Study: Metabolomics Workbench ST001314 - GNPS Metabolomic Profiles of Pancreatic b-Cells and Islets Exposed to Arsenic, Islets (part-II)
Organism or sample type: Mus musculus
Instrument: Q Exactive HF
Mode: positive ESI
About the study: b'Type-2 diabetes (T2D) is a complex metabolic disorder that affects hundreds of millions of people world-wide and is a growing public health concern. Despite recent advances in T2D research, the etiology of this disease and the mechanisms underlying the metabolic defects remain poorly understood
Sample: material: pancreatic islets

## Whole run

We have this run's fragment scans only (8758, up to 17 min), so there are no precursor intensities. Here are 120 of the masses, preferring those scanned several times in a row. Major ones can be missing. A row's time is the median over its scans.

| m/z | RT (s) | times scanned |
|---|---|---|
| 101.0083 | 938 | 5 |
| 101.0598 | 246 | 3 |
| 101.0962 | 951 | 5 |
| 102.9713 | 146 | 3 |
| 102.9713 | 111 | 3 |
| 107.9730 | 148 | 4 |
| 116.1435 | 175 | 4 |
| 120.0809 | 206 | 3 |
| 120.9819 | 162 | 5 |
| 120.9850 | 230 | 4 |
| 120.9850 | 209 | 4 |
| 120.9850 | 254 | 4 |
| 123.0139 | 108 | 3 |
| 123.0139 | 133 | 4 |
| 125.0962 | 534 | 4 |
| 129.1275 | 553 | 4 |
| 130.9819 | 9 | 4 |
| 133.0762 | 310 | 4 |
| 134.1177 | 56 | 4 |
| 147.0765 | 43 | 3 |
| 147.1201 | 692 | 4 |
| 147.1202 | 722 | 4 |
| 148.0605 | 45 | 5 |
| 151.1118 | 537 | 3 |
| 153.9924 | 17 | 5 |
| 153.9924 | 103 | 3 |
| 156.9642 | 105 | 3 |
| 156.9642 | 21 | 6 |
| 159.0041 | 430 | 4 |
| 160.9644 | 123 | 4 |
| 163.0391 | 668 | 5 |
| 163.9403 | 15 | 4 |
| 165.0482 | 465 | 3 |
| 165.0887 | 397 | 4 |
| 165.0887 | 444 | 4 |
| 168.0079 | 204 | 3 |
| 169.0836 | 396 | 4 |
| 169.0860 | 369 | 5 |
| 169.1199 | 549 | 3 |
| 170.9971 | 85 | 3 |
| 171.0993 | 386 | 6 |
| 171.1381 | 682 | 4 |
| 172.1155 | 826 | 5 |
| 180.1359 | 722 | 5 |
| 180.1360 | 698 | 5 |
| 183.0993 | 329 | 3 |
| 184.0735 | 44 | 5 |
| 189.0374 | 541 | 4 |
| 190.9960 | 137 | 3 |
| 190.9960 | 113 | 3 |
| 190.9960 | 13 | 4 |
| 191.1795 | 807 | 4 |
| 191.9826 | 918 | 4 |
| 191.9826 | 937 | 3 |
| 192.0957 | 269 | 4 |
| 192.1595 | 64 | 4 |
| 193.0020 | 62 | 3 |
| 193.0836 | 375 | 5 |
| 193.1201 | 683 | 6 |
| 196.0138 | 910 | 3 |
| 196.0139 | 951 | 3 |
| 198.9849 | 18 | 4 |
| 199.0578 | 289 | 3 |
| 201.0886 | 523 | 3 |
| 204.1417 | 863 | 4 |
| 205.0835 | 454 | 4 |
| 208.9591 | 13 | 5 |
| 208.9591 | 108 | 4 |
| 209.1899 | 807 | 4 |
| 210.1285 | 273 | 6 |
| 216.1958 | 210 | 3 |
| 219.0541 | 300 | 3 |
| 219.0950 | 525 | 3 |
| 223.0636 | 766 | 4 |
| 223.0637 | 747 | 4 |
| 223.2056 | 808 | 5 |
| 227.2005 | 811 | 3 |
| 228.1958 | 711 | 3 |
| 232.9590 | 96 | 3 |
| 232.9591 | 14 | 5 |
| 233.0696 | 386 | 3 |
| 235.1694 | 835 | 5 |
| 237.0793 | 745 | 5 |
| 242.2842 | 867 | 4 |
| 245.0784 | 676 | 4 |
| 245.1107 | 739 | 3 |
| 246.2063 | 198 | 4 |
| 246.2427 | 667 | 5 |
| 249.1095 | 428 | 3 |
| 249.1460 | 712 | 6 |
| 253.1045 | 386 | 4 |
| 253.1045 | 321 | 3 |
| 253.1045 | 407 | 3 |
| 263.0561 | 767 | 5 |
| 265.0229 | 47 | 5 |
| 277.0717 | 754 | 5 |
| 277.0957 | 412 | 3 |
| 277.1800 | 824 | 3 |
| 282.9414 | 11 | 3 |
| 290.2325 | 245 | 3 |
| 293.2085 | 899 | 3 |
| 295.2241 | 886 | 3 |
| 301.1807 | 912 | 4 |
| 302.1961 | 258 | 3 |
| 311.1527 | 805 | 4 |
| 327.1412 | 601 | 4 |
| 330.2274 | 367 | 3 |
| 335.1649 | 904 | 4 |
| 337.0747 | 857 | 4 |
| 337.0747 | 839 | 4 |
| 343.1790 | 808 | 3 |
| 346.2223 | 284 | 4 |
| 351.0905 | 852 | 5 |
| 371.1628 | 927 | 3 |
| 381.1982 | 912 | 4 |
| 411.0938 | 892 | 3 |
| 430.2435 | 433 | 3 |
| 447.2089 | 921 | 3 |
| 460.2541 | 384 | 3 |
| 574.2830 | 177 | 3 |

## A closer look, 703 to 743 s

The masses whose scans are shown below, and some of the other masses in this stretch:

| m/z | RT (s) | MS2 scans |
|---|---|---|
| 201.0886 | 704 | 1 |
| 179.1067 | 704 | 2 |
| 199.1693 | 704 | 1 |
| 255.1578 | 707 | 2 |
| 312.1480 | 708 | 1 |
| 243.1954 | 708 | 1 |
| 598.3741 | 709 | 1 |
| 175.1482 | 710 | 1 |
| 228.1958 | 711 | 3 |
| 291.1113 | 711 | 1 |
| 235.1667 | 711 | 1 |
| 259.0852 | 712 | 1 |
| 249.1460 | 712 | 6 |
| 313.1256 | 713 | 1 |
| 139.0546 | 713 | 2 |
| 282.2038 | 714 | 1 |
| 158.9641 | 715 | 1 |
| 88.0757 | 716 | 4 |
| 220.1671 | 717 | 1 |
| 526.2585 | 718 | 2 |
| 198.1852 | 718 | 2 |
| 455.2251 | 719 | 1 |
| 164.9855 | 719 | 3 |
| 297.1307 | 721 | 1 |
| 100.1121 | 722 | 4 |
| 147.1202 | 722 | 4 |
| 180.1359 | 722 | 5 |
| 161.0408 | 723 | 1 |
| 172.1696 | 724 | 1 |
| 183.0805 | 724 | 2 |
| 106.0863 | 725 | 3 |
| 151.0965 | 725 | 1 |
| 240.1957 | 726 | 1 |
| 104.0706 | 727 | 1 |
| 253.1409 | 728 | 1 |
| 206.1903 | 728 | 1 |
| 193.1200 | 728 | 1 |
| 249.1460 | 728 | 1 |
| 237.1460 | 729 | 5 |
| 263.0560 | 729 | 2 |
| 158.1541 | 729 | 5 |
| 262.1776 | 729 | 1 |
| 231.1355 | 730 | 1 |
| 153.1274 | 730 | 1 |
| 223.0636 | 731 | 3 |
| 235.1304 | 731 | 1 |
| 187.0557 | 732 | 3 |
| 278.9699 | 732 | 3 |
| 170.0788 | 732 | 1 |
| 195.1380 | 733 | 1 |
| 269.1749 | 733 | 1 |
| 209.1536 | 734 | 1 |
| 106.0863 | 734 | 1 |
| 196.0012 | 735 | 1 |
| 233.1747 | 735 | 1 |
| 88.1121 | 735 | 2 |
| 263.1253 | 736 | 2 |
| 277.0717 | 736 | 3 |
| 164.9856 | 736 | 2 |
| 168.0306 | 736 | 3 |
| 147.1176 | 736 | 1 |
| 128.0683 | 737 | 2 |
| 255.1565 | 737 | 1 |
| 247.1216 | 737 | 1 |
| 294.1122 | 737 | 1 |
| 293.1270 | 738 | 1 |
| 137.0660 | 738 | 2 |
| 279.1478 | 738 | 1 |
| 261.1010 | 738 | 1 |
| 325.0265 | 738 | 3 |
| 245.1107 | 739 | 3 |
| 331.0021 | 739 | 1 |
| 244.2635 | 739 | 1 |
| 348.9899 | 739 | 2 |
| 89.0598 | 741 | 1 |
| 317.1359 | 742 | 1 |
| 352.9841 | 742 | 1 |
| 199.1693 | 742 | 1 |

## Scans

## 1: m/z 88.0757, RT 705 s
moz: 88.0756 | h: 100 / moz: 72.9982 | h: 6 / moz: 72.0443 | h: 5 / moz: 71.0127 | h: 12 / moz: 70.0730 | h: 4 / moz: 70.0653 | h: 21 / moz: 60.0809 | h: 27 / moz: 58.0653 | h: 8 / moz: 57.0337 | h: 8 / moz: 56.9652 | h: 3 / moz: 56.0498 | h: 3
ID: Ion C4H10NO+, likely [M+H]+ of C4H9NO; structure open. Confidence 0.97.
Fragment ions:
  56.0498 = C3H6N+ (loss of CH4O)
  57.0337 = C3H5O+ (loss of CH5N)
  58.0653 = C3H8N+ (loss of CH2O)
  60.0809 = C3H10N+ (loss of CO)
  70.0653 = C4H8N+ (loss of H2O)
  72.0443 = C3H6NO+ (loss of CH4)
  88.0756 = C4H10NO+ (precursor)
Structure candidates for C4H9NO [M+H]+, most likely first:
  0.31 Dimethylacetamide, CC(=O)N(C)C
  0.06 Isobutyramide, CC(C)C(N)=O
  0.63 none of these

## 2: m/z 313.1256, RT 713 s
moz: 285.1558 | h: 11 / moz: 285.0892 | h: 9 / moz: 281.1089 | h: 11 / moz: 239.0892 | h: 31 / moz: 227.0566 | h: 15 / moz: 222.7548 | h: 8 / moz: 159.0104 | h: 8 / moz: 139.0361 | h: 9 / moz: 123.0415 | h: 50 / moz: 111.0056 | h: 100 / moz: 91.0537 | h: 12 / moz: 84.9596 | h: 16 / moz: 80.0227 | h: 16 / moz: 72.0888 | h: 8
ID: Ion C13H22NaO7+, likely [M+Na]+ of C13H22O7; structure open. Confidence 0.72.
Fragment ions:
  91.0537 = C7H7+
  111.0056 = C3H4NaO3+
  123.0415 = C5H8NaO2+ (loss of C8H14O5)
  139.0361 = C5H8NaO3+ (loss of C8H14O4)
  239.0892 = C10H16NaO5+ (loss of C3H6O2)

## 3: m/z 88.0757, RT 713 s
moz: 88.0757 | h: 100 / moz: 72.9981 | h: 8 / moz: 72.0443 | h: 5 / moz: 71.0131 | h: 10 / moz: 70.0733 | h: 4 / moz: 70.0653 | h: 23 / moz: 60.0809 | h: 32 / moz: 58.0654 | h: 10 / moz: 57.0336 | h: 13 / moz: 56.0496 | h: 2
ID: The ion is C4H10NO+. Confidence 1.00.
Fragment ions:
  56.0496 = C3H6N+ (loss of CH4O)
  57.0336 = C3H5O+ (loss of CH5N)
  58.0654 = C3H8N+ (loss of CH2O)
  60.0809 = C3H10N+ (loss of CO)
  70.0653 = C4H8N+ (loss of H2O)
  72.0443 = C3H6NO+ (loss of CH4)
  88.0757 = C4H10NO+ (precursor)

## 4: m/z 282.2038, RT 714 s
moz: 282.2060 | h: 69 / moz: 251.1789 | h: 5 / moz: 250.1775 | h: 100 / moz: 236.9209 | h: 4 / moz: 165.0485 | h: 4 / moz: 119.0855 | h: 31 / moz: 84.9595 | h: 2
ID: Mass differences fit CH4O to 250.1775. No confident formula. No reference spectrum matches.

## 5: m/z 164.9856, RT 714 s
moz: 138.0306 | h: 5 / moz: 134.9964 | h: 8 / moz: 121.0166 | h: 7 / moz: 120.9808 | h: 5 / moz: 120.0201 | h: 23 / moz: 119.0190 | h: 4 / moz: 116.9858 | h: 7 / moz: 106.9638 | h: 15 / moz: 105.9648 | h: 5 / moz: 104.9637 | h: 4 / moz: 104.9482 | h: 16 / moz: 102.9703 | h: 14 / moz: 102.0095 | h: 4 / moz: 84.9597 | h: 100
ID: Likely inorganic or metal-containing ion. Confidence 0.80.

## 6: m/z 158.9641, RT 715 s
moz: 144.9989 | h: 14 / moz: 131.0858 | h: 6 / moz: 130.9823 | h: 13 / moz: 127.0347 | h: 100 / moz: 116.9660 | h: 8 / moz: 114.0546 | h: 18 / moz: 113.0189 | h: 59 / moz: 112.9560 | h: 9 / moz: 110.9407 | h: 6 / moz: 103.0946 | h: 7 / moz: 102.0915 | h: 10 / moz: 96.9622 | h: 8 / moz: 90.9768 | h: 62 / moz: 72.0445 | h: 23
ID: No confident formula. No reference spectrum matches.

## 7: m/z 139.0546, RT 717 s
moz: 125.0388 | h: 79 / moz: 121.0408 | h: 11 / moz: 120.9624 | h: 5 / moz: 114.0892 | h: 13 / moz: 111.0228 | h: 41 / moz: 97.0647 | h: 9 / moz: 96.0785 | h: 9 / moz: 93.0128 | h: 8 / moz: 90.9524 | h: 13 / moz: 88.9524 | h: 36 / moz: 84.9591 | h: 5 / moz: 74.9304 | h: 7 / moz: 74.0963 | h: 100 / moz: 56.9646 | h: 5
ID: Mass differences fit C2H4 to 111.0228. No confident formula. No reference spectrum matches.

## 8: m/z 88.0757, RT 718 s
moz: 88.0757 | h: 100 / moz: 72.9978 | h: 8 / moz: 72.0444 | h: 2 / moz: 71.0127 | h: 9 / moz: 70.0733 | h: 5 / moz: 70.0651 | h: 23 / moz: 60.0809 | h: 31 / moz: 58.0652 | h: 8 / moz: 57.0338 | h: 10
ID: The ion is C4H10NO+. Confidence 1.00.
Fragment ions:
  57.0338 = C3H5O+ (loss of CH5N)
  58.0652 = C3H8N+ (loss of CH2O)
  60.0809 = C3H10N+ (loss of CO)
  70.0651 = C4H8N+ (loss of H2O)
  72.0444 = C3H6NO+ (loss of CH4)
  88.0757 = C4H10NO+ (precursor)

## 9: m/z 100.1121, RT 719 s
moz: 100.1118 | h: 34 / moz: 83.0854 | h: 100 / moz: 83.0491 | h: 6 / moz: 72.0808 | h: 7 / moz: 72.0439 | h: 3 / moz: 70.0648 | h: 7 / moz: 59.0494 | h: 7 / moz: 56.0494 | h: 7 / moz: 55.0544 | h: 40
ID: The ion is C6H14N+. Confidence 1.00. Likely class: Organonitrogen compounds.
Fragment ions:
  55.0544 = C4H7+ (loss of C2H7N)
  56.0494 = C3H6N+ (loss of C3H8)
  70.0648 = C4H8N+ (loss of C2H6)
  72.0808 = C4H10N+ (loss of C2H4)
  83.0854 = C6H11+ (loss of NH3)
  100.1118 = C6H14N+ (precursor)

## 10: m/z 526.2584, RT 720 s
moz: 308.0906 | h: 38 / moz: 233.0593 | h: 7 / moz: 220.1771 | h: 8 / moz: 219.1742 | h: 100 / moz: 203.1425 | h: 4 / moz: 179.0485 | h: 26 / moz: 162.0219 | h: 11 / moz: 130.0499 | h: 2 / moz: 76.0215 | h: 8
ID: Ion C25H40N3O7S+, likely [M+H]+ of C25H39N3O7S; structure open. Confidence 0.95.
Fragment ions:
  76.0215 = C2H6NS+
  162.0219 = C5H8NO3S+
  219.1742 = C15H23O+
  308.0906 = C10H18N3O6S+

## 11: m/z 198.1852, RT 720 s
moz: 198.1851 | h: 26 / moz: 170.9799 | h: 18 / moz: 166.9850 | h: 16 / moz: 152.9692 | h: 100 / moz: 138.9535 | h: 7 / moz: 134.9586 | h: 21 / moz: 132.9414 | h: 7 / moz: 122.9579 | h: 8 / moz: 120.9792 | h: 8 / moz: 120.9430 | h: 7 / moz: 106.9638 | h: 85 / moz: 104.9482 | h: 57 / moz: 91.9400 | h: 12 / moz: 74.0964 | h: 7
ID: Likely inorganic or metal-containing ion. Confidence 0.80.

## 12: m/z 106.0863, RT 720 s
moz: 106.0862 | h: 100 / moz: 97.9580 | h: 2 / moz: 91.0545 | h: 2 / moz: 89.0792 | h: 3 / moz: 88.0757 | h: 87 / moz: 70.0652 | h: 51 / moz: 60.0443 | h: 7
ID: Best structure, with high confidence: Diethanolamine, OCCNCCO (C4H11NO2, [M+H]+). Confidence 0.92. Likely class: Organonitrogen compounds.
Fragment ions:
  60.0443 = C2H6NO+ (loss of C2H6O)
  70.0652 = C4H8N+ (loss of 2 H2O)
  88.0757 = C4H10NO+ (loss of H2O)
  106.0862 = C4H12NO2+ (precursor)
Structure candidates for C4H11NO2 [M+H]+, most likely first:
  0.92 Diethanolamine, OCCNCCO
  0.08 none of these

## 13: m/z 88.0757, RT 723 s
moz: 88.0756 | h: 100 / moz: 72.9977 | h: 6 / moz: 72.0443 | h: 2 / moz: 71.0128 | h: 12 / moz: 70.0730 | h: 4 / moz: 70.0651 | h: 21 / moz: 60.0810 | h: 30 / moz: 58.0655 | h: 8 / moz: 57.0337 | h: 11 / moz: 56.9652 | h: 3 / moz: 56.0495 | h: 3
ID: Ion C4H10NO+, likely [M+H]+ of C4H9NO; structure open. Confidence 0.97.
Fragment ions:
  56.0495 = C3H6N+ (loss of CH4O)
  57.0337 = C3H5O+ (loss of CH5N)
  58.0655 = C3H8N+ (loss of CH2O)
  60.0810 = C3H10N+ (loss of CO)
  70.0651 = C4H8N+ (loss of H2O)
  72.0443 = C3H6NO+ (loss of CH4)
  88.0756 = C4H10NO+ (precursor)
Structure candidates for C4H9NO [M+H]+, most likely first:
  0.31 Dimethylacetamide, CC(=O)N(C)C
  0.06 Isobutyramide, CC(C)C(N)=O
  0.63 none of these

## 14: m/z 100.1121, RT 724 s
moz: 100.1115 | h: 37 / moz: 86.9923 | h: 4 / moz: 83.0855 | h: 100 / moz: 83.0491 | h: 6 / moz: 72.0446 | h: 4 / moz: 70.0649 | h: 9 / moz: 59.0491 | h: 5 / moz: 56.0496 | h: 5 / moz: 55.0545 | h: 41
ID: The ion is C6H14N+. Confidence 1.00. Likely class: Organonitrogen compounds.
Fragment ions:
  55.0545 = C4H7+ (loss of C2H7N)
  56.0496 = C3H6N+ (loss of C3H8)
  70.0649 = C4H8N+ (loss of C2H6)
  83.0855 = C6H11+ (loss of NH3)
  100.1115 = C6H14N+ (precursor)

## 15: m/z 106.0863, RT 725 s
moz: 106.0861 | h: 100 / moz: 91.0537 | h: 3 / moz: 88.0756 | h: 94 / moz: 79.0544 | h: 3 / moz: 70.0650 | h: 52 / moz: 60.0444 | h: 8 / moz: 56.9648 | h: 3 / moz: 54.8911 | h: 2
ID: Best structure, with high confidence: Diethanolamine, OCCNCCO (C4H11NO2, [M+H]+). Confidence 0.92. Likely class: Organonitrogen compounds.
Fragment ions:
  60.0444 = C2H6NO+ (loss of C2H6O)
  70.0650 = C4H8N+ (loss of 2 H2O)
  88.0756 = C4H10NO+ (loss of H2O)
  106.0861 = C4H12NO2+ (precursor)
Structure candidates for C4H11NO2 [M+H]+, most likely first:
  0.92 Diethanolamine, OCCNCCO
  0.08 none of these

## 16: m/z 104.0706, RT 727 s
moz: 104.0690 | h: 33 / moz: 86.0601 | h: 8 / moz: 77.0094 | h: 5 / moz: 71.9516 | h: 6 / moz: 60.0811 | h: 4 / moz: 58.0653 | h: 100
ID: Ion C4H10NO2+, likely [M+H]+ of C4H9NO2; structure open. Confidence 0.92.
Fragment ions:
  58.0653 = C3H8N+ (loss of CH2O2)
  60.0811 = C3H10N+ (loss of CO2)
  86.0601 = C4H8NO+ (loss of H2O)
Structure candidates for C4H9NO2 [M+H]+, most likely first:
  0.14 3-amino-1-hydroxybutan-2-one, CC(N)C(=O)CO
  0.04 N-Ethylglycine, CCNCC(=O)O
  0.03 Dimethylglycine, CN(C)CC(=O)O
  0.79 none of these

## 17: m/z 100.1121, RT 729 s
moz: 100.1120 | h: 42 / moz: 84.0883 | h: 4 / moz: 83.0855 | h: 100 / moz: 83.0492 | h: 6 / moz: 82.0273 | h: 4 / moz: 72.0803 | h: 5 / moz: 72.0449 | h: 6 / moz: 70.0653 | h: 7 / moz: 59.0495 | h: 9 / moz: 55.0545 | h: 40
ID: The ion is C6H14N+. Confidence 1.00. Likely class: Organonitrogen compounds.
Fragment ions:
  55.0545 = C4H7+ (loss of C2H7N)
  70.0653 = C4H8N+ (loss of C2H6)
  72.0803 = C4H10N+ (loss of C2H4)
  83.0855 = C6H11+ (loss of NH3)
  100.1120 = C6H14N+ (precursor)

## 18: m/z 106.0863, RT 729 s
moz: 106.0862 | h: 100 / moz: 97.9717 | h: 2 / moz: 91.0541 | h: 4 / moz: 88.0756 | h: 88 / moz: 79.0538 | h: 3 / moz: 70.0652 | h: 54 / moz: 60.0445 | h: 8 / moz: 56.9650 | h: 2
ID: Best structure, with high confidence: Diethanolamine, OCCNCCO (C4H11NO2, [M+H]+). Confidence 0.92. Likely class: Organonitrogen compounds.
Fragment ions:
  60.0445 = C2H6NO+ (loss of C2H6O)
  70.0652 = C4H8N+ (loss of 2 H2O)
  88.0756 = C4H10NO+ (loss of H2O)
  106.0862 = C4H12NO2+ (precursor)
Structure candidates for C4H11NO2 [M+H]+, most likely first:
  0.92 Diethanolamine, OCCNCCO
  0.08 none of these

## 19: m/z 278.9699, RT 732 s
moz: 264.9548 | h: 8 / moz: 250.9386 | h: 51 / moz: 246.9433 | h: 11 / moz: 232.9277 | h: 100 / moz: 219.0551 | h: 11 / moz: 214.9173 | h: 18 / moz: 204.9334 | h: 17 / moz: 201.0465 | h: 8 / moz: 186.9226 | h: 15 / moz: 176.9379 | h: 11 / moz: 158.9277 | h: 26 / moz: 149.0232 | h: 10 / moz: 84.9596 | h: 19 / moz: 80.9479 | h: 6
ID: Likely inorganic or metal-containing ion. Confidence 0.80.

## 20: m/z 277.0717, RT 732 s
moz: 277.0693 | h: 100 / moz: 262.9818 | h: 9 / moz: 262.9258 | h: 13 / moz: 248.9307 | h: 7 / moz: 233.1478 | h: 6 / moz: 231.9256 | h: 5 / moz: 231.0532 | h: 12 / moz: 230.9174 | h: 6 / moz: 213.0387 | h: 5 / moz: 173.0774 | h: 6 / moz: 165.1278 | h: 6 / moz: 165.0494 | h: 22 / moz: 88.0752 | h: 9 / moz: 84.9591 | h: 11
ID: No confident formula. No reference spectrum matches.

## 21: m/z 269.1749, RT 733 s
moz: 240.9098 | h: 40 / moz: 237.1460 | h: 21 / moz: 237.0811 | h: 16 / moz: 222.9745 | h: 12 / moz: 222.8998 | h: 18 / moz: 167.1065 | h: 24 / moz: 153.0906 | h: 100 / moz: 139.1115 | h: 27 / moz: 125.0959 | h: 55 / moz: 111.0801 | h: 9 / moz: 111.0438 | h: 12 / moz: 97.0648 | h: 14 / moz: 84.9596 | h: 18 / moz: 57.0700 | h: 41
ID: The ion is C15H25O4+. Confidence 0.95.
Fragment ions:
  57.0700 = C4H9+
  97.0648 = C6H9O+ (loss of C9H16O3)
  111.0438 = C6H7O2+ (loss of C9H18O2)
  111.0801 = C7H11O+ (loss of C8H14O3)
  125.0959 = C8H13O+ (loss of C7H12O3)
  139.1115 = C9H15O+ (loss of C6H10O3)
  153.0906 = C9H13O2+ (loss of C6H12O2)
  167.1065 = C10H15O2+ (loss of C5H10O2)
Structure candidates for C15H24O4 [M+H]+, most likely first:
  0.16 CCC(C)(C)C(=O)OC12CCCCC1OC(=O)C2C
  0.84 none of these

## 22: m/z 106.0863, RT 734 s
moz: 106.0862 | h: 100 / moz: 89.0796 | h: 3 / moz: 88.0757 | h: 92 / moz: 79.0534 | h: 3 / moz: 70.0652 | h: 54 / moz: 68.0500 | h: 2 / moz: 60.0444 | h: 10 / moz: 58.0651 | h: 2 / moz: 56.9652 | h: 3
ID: Best structure, with high confidence: Diethanolamine, OCCNCCO (C4H11NO2, [M+H]+). Confidence 0.92. Likely class: Organonitrogen compounds.
Fragment ions:
  60.0444 = C2H6NO+ (loss of C2H6O)
  70.0652 = C4H8N+ (loss of 2 H2O)
  88.0757 = C4H10NO+ (loss of H2O)
  106.0862 = C4H12NO2+ (precursor)
Structure candidates for C4H11NO2 [M+H]+, most likely first:
  0.92 Diethanolamine, OCCNCCO
  0.08 none of these

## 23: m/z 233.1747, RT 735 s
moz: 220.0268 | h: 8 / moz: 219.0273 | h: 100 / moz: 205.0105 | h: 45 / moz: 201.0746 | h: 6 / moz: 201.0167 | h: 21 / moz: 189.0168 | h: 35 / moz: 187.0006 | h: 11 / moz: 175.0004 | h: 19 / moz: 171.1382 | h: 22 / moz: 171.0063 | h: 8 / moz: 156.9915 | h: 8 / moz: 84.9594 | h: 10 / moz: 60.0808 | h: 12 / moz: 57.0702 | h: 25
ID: Best ion formula, uncertain: C12H25O4+. Some main peaks are unassigned, so the spectrum may be mixed.

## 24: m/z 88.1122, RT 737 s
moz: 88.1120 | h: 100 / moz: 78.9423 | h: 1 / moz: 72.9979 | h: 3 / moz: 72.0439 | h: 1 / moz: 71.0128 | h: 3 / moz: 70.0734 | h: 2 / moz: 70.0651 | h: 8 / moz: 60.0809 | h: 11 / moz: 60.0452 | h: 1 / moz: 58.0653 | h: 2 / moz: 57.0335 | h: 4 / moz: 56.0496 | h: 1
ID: Ion C5H14N+, likely [M+H]+ of C5H13N; structure open.

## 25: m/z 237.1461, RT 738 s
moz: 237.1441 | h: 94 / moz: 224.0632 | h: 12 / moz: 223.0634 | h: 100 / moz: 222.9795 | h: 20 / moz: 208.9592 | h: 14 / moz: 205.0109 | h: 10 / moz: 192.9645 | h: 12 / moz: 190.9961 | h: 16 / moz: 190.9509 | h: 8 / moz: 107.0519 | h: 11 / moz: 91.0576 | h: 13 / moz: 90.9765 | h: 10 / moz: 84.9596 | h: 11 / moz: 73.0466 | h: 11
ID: Likely siloxane background ion. Confidence 0.95.

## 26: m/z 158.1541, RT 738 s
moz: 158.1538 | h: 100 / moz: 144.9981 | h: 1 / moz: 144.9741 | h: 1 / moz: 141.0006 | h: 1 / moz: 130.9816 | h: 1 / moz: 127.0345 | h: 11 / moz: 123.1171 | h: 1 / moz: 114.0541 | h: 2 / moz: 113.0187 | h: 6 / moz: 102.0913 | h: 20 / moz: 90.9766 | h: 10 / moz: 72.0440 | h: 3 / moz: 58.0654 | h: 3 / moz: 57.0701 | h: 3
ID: Best ion formula, uncertain: C9H20NO+. Confidence 0.67.
Fragment ions:
  57.0701 = C4H9+ (loss of C5H11NO)
  58.0654 = C3H8N+ (loss of C6H12O)
  72.0440 = C3H6NO+ (loss of C6H14)
  102.0913 = C5H12NO+ (loss of C4H8)
  123.1171 = C9H15+ (loss of H2O + NH3)
  158.1538 = C9H20NO+ (precursor)

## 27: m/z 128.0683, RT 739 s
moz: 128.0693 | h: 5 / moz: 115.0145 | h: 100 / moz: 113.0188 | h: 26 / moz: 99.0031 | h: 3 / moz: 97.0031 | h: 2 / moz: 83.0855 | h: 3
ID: The ion is C4H11NNaO2+. This ion alone may not settle the call. Some main peaks are unassigned, so the spectrum may be mixed.

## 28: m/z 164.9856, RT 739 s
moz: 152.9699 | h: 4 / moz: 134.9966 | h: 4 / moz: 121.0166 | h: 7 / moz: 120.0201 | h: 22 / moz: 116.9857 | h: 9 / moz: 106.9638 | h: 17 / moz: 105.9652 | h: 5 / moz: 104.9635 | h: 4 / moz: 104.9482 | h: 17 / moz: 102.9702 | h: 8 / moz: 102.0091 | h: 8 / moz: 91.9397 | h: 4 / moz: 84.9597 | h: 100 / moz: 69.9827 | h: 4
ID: Likely inorganic or metal-containing ion. Confidence 0.80.

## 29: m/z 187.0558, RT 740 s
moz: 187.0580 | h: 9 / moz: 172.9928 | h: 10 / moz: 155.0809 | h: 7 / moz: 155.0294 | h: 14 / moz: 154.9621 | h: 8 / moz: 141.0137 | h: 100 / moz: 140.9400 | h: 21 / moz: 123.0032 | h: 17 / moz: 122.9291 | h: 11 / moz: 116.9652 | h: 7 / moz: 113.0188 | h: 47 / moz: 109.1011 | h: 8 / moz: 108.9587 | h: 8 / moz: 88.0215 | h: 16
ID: Mass differences fit CH4O to 155.0294, C2H6O to 141.0137. No confident formula. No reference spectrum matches.

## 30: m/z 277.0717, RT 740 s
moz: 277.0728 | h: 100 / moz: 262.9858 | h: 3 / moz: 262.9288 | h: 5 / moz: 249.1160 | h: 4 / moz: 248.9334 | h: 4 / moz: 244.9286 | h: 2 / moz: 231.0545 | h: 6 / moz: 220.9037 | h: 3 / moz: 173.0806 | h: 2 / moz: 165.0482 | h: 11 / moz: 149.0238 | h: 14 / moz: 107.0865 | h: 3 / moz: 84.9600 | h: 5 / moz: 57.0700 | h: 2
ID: No confident formula. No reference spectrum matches.

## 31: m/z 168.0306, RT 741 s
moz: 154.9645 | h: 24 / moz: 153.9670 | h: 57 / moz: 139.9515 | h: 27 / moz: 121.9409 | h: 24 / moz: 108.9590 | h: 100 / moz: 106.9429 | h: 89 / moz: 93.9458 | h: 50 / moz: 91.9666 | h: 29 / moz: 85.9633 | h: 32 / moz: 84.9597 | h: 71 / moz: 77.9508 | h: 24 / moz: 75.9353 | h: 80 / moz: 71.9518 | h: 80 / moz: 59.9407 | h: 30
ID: Likely inorganic or metal-containing ion. Confidence 0.80.

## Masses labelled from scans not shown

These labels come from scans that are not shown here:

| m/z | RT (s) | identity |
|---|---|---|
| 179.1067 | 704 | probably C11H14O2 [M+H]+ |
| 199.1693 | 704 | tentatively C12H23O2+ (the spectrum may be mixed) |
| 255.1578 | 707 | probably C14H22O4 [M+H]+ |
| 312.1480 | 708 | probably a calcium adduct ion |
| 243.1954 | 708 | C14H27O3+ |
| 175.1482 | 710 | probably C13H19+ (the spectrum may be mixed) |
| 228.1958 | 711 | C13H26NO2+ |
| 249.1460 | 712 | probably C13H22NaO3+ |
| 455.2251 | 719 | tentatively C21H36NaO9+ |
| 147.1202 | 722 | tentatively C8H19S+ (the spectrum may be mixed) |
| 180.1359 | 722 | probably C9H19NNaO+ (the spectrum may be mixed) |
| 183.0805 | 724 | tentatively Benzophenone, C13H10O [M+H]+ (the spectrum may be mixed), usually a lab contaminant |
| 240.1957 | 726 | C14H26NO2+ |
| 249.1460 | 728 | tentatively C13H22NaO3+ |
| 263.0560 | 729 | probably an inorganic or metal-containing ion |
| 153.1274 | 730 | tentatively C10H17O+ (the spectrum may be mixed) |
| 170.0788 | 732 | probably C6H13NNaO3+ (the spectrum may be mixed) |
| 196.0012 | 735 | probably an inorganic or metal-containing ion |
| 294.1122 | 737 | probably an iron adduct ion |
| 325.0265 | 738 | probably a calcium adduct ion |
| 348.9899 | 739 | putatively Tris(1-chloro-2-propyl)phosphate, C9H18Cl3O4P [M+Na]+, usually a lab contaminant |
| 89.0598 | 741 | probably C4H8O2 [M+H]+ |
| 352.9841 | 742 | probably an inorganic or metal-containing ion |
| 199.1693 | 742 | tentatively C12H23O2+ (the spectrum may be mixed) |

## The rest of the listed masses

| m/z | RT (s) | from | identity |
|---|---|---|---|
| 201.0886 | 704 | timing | probably [M+Na]+ of the molecule that gives 179.1067 (C11H14O2) |
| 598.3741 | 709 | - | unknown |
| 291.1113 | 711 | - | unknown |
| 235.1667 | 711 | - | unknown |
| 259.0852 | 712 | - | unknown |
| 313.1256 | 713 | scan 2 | probably C13H22O7 [M+Na]+ |
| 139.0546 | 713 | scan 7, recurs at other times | unknown (perhaps background, or a peak's tail) |
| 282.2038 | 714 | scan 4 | unknown |
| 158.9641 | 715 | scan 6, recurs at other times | unknown (perhaps background, or a peak's tail) |
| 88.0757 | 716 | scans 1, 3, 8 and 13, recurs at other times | probably C4H9NO [M+H]+ (perhaps background, or a peak's tail) |
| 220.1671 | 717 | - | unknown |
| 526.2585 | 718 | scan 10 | probably C25H39N3O7S [M+H]+ |
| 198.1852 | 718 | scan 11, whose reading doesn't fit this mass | unknown |
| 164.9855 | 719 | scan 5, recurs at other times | probably an inorganic or metal-containing ion (perhaps background, or a peak's tail) |
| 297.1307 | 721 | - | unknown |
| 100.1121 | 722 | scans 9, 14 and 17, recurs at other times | C6H14N+ (perhaps background, or a peak's tail) |
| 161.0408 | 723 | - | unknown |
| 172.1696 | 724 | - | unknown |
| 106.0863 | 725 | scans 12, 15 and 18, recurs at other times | Diethanolamine, C4H11NO2 [M+H]+, usually a lab contaminant (perhaps background, or a peak's tail) |
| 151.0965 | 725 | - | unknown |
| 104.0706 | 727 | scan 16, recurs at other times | probably C4H9NO2 [M+H]+ (perhaps background, or a peak's tail) |
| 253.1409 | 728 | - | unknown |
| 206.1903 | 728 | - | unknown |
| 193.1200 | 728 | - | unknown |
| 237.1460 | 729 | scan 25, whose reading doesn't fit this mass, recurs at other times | unknown (perhaps background, or a peak's tail) |
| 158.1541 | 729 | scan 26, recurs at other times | tentatively C9H20NO+ (perhaps background, or a peak's tail) |
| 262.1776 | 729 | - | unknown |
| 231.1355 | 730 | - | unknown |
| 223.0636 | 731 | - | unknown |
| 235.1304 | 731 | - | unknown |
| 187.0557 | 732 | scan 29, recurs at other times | unknown (perhaps background, or a peak's tail) |
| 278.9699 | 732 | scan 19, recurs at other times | probably an inorganic or metal-containing ion (perhaps background, or a peak's tail) |
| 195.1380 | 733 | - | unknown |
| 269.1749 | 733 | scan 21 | C15H25O4+ |
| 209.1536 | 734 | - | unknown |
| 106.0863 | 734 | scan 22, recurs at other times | Diethanolamine, C4H11NO2 [M+H]+, usually a lab contaminant (perhaps background, or a peak's tail) |
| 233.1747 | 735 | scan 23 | tentatively C12H25O4+ (the spectrum may be mixed) |
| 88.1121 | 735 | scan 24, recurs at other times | probably C5H13N [M+H]+ (perhaps background, or a peak's tail) |
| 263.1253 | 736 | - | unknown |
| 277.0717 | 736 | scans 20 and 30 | unknown |
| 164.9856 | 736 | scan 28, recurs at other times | probably an inorganic or metal-containing ion (perhaps background, or a peak's tail) |
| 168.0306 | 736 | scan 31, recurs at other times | probably an inorganic or metal-containing ion (perhaps background, or a peak's tail) |
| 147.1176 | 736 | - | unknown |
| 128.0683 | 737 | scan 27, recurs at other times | probably C4H11NNaO2+ (the spectrum may be mixed) (perhaps background, or a peak's tail) |
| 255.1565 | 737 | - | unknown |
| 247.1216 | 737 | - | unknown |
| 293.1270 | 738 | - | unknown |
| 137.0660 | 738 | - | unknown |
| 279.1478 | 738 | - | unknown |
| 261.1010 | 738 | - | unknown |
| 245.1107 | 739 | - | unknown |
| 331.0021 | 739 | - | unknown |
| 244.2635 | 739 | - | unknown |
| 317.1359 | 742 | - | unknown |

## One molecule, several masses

- At 704 s, 2 masses probably come from one molecule, C11H14O2: 179.1067 [M+H]+ and 201.0886 [M+Na]+.